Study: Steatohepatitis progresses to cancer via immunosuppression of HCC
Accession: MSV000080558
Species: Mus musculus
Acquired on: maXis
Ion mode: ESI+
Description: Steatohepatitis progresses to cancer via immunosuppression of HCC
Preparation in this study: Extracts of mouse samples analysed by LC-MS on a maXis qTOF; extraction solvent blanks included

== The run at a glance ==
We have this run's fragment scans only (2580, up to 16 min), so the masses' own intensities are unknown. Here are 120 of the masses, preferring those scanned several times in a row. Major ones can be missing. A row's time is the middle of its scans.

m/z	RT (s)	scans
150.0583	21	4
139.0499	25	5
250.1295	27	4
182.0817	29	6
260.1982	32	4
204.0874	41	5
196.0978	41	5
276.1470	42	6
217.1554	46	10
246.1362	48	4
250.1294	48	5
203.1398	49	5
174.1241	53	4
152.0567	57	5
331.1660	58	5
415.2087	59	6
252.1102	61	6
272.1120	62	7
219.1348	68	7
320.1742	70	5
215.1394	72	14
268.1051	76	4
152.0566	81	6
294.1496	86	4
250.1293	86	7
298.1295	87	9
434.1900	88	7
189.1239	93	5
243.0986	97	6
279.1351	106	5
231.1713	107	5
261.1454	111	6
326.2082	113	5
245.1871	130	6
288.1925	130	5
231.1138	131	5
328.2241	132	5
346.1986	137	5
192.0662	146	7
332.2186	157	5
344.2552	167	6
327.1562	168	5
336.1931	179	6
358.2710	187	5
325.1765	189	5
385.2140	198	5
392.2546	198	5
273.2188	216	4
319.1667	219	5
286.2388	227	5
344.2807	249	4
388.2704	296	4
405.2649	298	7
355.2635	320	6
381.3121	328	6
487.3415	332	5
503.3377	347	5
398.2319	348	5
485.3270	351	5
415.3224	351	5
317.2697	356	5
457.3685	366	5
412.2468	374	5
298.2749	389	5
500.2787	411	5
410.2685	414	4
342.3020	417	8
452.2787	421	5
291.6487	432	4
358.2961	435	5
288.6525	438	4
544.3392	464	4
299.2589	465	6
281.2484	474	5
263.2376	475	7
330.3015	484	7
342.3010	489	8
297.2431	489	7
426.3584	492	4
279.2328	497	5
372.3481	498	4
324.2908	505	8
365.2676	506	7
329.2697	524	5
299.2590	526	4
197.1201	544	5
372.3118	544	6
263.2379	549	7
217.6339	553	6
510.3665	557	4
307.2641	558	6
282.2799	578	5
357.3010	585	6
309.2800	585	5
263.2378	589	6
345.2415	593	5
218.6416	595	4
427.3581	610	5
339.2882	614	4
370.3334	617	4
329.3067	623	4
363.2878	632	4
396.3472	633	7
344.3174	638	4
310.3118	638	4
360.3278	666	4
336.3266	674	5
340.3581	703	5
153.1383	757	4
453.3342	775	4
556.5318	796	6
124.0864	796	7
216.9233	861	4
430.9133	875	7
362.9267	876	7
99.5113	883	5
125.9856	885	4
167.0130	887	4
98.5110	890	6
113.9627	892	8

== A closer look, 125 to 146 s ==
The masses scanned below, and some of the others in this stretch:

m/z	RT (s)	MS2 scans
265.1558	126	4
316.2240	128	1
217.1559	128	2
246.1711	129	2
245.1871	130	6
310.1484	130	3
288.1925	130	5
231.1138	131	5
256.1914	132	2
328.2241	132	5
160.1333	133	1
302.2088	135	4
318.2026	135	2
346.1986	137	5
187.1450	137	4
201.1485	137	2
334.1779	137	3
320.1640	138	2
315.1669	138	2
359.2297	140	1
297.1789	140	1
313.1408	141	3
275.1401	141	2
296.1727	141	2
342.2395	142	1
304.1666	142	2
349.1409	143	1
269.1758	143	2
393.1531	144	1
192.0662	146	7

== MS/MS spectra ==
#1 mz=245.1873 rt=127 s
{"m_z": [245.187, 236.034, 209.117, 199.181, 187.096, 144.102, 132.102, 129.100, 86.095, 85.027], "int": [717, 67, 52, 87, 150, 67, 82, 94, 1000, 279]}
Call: Composition C12H25N2O3+; not identified further. A better scan would help confirm this.

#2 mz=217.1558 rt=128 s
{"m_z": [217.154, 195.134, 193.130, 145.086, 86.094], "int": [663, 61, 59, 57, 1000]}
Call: Composition C10H21N2O3+; not identified further. A better scan would help confirm this. Some main peaks are unassigned, so the spectrum may be mixed.

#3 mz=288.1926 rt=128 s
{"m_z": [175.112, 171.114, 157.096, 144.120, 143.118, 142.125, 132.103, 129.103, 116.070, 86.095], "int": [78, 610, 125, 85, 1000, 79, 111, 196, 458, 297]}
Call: Small ions: 132.103 C6H14NO2+, 129.103 C6H13N2O+, 116.070 C5H10NO2+.

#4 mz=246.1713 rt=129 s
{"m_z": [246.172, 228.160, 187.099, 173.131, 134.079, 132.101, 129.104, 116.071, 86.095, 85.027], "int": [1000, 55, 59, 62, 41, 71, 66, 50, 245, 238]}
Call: Composition C12H24NO4+; not identified further. A better scan would help confirm this.

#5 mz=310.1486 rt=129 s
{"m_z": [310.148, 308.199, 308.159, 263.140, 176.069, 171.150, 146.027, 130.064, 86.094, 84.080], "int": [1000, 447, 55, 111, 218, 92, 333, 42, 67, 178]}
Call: Tentative composition C16H24NO3S+. A better scan would help confirm this.

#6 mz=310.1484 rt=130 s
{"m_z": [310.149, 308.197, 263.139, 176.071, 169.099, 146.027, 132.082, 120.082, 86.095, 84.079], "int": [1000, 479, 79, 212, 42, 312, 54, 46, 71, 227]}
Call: Tentative composition C16H24NO3S+. A better scan would help confirm this.

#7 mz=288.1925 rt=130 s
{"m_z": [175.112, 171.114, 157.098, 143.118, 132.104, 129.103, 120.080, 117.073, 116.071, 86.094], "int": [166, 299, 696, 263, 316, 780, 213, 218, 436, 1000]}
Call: Small ions: 129.103 C6H13N2O+, 120.080 C8H10N+, 116.071 C5H10NO2+.

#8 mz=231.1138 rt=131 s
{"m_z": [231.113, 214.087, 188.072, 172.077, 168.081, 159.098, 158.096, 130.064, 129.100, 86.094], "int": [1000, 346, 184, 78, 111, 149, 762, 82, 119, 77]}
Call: C13H15N2O2+; most likely C13H14N2O2 as [M+H]+. No structure assigned. (p = 0.81).
Peaks:
  130.064 = C9H8N+
  158.096 = C11H12N+
  168.081 = C12H10N+
  214.087 = C13H12NO2+
  231.113 = precursor
Candidates for C13H14N2O2 [M+H]+, with the chance of each:
  Tetrahydroharman-3-carboxylic acid, CC1NC(C(=O)O)Cc2c1[nH]c1ccccc21, p=14%
  none of these, p=86%

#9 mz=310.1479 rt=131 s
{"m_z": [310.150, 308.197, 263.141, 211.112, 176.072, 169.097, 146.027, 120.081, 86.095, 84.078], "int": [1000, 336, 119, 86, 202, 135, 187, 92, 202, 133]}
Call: Tentative composition C16H24NO3S+. A better scan would help confirm this.

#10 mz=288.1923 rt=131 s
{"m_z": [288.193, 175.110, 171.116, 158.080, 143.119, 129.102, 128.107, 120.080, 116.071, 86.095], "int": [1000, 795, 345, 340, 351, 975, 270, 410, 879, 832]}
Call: C13H26N3O4+; most likely C13H25N3O4 as [M+H]+. No structure assigned. (p = 0.81).
Peaks:
  116.071 = C5H10NO2+
  128.107 = C7H14NO+
  129.102 = C6H13N2O+
  143.119 = C7H15N2O+
  158.080 = C7H12NO3+
  175.110 = C10H13N3+•
  288.193 = precursor
Candidates for C13H25N3O4 [M+H]+, with the chance of each:
  Ile-Gly-Val, CCC(C)C(N)C(=O)NCC(=O)NC(C(=O)O)C(C)C, p=14%
  Gly-Ile-Val, CCC(C)C(NC(=O)CN)C(=O)NC(C(=O)O)C(C)C, p=9%
  Gly-Leu-Val, CC(C)CC(NC(=O)CN)C(=O)NC(C(=O)O)C(C)C, p=6%
  Leu-Gly-Val, CC(C)CC(N)C(=O)NCC(=O)NC(C(=O)O)C(C)C, p=5%
  none of these, p=66%

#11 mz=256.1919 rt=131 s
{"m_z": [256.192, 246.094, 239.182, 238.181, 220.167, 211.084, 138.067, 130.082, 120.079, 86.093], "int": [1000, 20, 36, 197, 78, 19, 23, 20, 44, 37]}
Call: C14H26NO3+; most likely C14H25NO3 as [M+H]+. No structure assigned. (p = 0.79).
Peaks:
  138.067 = C8H10O2+•
  238.181 = C14H24NO2+
  256.192 = precursor

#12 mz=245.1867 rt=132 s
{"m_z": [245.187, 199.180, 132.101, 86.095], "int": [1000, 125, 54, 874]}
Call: Composition C12H25N2O3+; not identified further. A better scan would help confirm this.

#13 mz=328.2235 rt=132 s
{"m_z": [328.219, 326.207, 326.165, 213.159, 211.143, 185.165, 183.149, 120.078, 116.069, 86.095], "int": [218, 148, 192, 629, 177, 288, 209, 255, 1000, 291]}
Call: Composition C16H30N3O4+; not identified further.

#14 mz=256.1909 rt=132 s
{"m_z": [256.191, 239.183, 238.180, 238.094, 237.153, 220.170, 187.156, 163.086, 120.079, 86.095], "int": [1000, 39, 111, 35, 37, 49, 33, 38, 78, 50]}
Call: C14H26NO3+; most likely C14H25NO3 as [M+H]+. No structure assigned.

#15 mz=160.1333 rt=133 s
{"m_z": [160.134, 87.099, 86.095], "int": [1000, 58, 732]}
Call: Tentative composition C8H18NO2+. A better scan would help confirm this.

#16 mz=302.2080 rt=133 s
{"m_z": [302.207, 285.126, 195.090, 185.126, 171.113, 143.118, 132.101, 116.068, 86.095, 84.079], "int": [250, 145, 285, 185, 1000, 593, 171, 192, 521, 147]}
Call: Tentative composition C14H28N3O4+. (p = 0.60).
Peaks:
  143.118 = C7H15N2O+
  171.113 = C8H15N2O2+
  302.207 = precursor
Candidates for C14H27N3O4 [M+H]+, with the chance of each:
  Gly-Leu-Ile, CCC(C)C(NC(=O)C(CC(C)C)NC(=O)CN)C(=O)O, p=14%
  Gly-Ile-Leu, CCC(C)C(NC(=O)CN)C(=O)NC(CC(C)C)C(=O)O, p=10%
  Gly-Ile-Ile, CCC(C)C(NC(=O)C(NC(=O)CN)C(C)CC)C(=O)O, p=7%
  Ala-Val-Leu, CC(C)CC(NC(=O)C(NC(=O)C(C)N)C(C)C)C(=O)O, p=5%
  Ala-Val-Ile, CCC(C)C(NC(=O)C(NC(=O)C(C)N)C(C)C)C(=O)O, p=3%
  none of these, p=61%

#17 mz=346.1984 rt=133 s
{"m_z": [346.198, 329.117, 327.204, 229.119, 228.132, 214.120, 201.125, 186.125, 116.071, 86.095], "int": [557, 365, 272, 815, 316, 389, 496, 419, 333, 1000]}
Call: Tentative composition C15H28N3O6+.

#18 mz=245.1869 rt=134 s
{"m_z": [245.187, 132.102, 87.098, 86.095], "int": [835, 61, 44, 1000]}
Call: Composition C12H25N2O3+; not identified further. A better scan would help confirm this.

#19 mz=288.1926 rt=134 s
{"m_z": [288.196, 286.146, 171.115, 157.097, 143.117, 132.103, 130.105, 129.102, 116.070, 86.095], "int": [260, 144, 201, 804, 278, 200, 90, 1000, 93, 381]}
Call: C13H26N3O4+; most likely C13H25N3O4 as [M+H]+. No structure assigned. A better scan would help confirm this. (p = 0.75).
Peaks:
  116.070 = C5H10NO2+
  129.102 = C6H13N2O+
  157.097 = C7H13N2O2+
Candidates for C13H25N3O4 [M+H]+, with the chance of each:
  Ile-Gly-Val, CCC(C)C(N)C(=O)NCC(=O)NC(C(=O)O)C(C)C, p=10%
  Gly-Ile-Val, CCC(C)C(NC(=O)CN)C(=O)NC(C(=O)O)C(C)C, p=6%
  Gly-Leu-Val, CC(C)CC(NC(=O)CN)C(=O)NC(C(=O)O)C(C)C, p=4%
  Leu-Gly-Val, CC(C)CC(N)C(=O)NCC(=O)NC(C(=O)O)C(C)C, p=4%
  none of these, p=76%

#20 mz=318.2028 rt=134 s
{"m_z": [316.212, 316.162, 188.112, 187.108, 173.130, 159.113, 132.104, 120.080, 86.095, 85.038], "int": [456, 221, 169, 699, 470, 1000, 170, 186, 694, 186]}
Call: Composition C14H28N3O5+; not identified further. A better scan would help confirm this.

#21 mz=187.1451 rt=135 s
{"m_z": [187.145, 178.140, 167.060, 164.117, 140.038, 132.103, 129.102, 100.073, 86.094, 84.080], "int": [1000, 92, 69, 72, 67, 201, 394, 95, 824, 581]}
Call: Composition C9H19N2O2+; not identified further. A better scan would help confirm this.

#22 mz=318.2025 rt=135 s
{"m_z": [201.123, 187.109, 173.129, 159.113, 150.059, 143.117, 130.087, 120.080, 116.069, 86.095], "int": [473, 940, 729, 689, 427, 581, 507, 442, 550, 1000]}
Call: Small ions: 130.087 C6H12NO2+.

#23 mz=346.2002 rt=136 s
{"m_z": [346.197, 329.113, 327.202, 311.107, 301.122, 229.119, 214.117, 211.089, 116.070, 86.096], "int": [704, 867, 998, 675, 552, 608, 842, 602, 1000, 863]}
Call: Tentative composition C15H28N3O6+. A better scan would help confirm this.

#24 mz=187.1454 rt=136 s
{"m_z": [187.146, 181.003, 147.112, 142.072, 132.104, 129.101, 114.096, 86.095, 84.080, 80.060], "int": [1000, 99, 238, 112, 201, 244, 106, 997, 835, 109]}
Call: Composition C9H19N2O2+; not identified further. A better scan would help confirm this.

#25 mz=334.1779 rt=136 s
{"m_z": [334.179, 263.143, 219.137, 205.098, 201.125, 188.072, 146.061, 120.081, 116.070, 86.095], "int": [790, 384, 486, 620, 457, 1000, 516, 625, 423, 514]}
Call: C17H24N3O4+; most likely C17H23N3O4 as [M+H]+. No structure assigned. (p = 0.84).
Peaks:
  116.070 = C5H10NO2+
  120.081 = C8H10N+
  146.061 = C9H8NO+
  201.125 = C12H15N3+•
  205.098 = C11H13N2O2+
  263.143 = C17H17N3+•
  334.179 = precursor
Candidates for C17H23N3O4 [M+H]+, with the chance of each:
  CC(C)C(CNO)C(=O)NC(Cc1c[nH]c2ccccc12)C(=O)O, p=7%
  CC(C)C(O)C(N)C(=O)NC(Cc1c[nH]c2ccccc12)C(=O)O (in silico), p=4%
  none of these, p=89%

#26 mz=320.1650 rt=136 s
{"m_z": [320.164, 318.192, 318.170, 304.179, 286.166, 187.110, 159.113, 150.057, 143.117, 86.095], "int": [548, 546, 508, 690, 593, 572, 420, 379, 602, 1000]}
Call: Tentative composition C13H26N3O4S+. A better scan would help confirm this.

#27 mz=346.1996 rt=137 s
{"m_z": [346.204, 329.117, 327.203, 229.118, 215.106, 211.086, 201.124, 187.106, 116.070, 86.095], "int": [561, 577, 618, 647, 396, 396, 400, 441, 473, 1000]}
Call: Small ions: 116.070 C5H10NO2+.

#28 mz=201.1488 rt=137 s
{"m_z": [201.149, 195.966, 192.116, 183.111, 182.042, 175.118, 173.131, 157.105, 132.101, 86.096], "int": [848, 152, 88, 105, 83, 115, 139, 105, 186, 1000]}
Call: Unassigned.

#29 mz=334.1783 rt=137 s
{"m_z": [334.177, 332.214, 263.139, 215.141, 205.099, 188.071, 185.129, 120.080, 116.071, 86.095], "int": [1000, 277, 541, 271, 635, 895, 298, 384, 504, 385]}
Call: C17H24N3O4+; most likely C17H23N3O4 as [M+H]+. No structure assigned. A better scan would help confirm this. (p = 0.78).
Peaks:
  116.071 = C5H10NO2+
  185.129 = C9H17N2O2+
  188.071 = C11H10NO2+
  205.099 = C11H13N2O2+
  215.141 = C13H17N3+•
  263.139 = C14H19N2O3+
  334.177 = precursor

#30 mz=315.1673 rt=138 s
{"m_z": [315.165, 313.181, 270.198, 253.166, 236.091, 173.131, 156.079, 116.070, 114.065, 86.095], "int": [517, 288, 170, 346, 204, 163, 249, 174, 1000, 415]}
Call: Small ions: 116.070 C5H10NO2+.

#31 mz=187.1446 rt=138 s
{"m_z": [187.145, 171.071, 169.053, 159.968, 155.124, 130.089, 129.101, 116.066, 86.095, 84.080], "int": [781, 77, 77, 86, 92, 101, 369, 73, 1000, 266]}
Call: C9H19N2O2+; most likely C9H18N2O2 as [M+H]+. No structure assigned.

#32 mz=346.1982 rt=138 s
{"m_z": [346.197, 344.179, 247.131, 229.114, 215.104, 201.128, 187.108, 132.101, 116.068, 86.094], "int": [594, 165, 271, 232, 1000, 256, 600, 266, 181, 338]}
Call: Tentative composition C15H28N3O6+. (p = 0.74).
Peaks:
  132.101 = C6H14NO2+
  187.108 = C8H15N2O3+
  201.128 = C14H17O+
  215.104 = C9H15N2O4+
  247.131 = C13H17N3O2+•
  346.197 = precursor
Candidates for C15H27N3O6 [M+H]+, with the chance of each:
  Val-Asp-Ile, CCC(C)C(NC(=O)C(CC(=O)O)NC(=O)C(N)C(C)C)C(=O)O, p=18%
  Val-Asp-Leu, CC(C)CC(NC(=O)C(CC(=O)O)NC(=O)C(N)C(C)C)C(=O)O, p=10%
  none of these, p=72%

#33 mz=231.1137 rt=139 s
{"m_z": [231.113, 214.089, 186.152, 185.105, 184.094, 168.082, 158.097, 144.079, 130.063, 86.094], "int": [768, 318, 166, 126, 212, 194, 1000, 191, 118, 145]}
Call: C13H15N2O2+; most likely C13H14N2O2 as [M+H]+. No structure assigned.

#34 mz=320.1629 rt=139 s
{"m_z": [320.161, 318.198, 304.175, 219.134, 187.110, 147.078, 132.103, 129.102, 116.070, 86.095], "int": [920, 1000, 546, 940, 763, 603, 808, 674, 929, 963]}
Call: Tentative composition C16H22N3O4+. A better scan would help confirm this.

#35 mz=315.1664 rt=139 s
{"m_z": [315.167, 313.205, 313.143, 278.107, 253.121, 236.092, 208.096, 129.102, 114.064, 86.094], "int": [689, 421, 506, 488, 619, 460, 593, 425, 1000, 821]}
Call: Unknown.

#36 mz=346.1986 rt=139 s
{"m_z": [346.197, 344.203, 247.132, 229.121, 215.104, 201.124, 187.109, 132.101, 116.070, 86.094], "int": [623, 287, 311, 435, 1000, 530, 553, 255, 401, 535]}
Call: Tentative composition C15H28N3O6+. (p = 0.61).
Peaks:
  116.070 = C5H10NO2+
  187.109 = C8H15N2O3+
  201.124 = C9H17N2O3+
  215.104 = C9H15N2O4+
  229.121 = C13H15N3O+•
  247.132 = C13H17N3O2+•
  346.197 = precursor
Candidates for C15H27N3O6 [M+H]+, with the chance of each:
  Val-Asp-Ile, CCC(C)C(NC(=O)C(CC(=O)O)NC(=O)C(N)C(C)C)C(=O)O, p=19%
  Val-Asp-Leu, CC(C)CC(NC(=O)C(CC(=O)O)NC(=O)C(N)C(C)C)C(=O)O, p=6%
  none of these, p=75%

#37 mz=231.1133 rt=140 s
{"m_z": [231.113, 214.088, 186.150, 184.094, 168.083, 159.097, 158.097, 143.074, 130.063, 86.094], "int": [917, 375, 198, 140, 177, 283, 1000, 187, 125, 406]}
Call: C13H15N2O2+; most likely C13H14N2O2 as [M+H]+. No structure assigned.

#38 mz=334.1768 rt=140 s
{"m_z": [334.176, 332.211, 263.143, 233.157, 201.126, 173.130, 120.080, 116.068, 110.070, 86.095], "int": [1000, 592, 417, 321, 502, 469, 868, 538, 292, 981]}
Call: Tentative composition C17H24N3O4+. A better scan would help confirm this.

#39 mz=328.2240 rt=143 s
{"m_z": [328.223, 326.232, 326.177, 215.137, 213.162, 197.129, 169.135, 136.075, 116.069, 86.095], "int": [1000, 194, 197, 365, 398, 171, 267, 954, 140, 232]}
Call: Composition C16H30N3O4+; not identified further. A better scan would help confirm this.

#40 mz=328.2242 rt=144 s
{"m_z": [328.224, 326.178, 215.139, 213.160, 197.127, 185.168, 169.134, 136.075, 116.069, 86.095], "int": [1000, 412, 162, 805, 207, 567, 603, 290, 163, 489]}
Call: C16H30N3O4+; most likely C16H29N3O4 as [M+H]+. No structure assigned.

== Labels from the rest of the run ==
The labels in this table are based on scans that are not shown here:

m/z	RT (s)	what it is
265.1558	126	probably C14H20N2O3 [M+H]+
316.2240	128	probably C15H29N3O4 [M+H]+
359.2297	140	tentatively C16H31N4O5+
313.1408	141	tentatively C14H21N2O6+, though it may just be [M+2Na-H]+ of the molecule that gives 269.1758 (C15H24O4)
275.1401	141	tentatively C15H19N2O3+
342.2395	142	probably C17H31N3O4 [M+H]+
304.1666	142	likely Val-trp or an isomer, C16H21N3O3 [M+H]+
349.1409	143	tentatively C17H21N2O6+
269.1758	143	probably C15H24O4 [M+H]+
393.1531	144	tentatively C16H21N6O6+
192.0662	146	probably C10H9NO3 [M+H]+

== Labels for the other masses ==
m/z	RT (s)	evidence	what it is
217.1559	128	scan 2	probably C10H21N2O3+ (the spectrum may be mixed)
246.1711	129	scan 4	probably C12H24NO4+
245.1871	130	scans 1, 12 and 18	probably C12H25N2O3+
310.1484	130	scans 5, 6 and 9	tentatively C16H24NO3S+
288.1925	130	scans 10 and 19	probably C13H25N3O4 [M+H]+
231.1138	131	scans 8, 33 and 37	probably C13H14N2O2 [M+H]+
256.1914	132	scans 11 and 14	probably C14H25NO3 [M+H]+
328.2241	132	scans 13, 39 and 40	probably C16H29N3O4 [M+H]+
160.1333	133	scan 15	tentatively C8H18NO2+
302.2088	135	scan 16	tentatively C14H28N3O4+
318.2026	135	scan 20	probably C14H28N3O5+
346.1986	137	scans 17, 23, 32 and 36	tentatively C15H28N3O6+
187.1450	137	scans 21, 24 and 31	probably C9H18N2O2 [M+H]+
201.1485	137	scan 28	unassigned
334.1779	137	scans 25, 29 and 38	probably C17H23N3O4 [M+H]+
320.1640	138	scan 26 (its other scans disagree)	tentatively C13H26N3O4S+
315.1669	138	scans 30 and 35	unassigned
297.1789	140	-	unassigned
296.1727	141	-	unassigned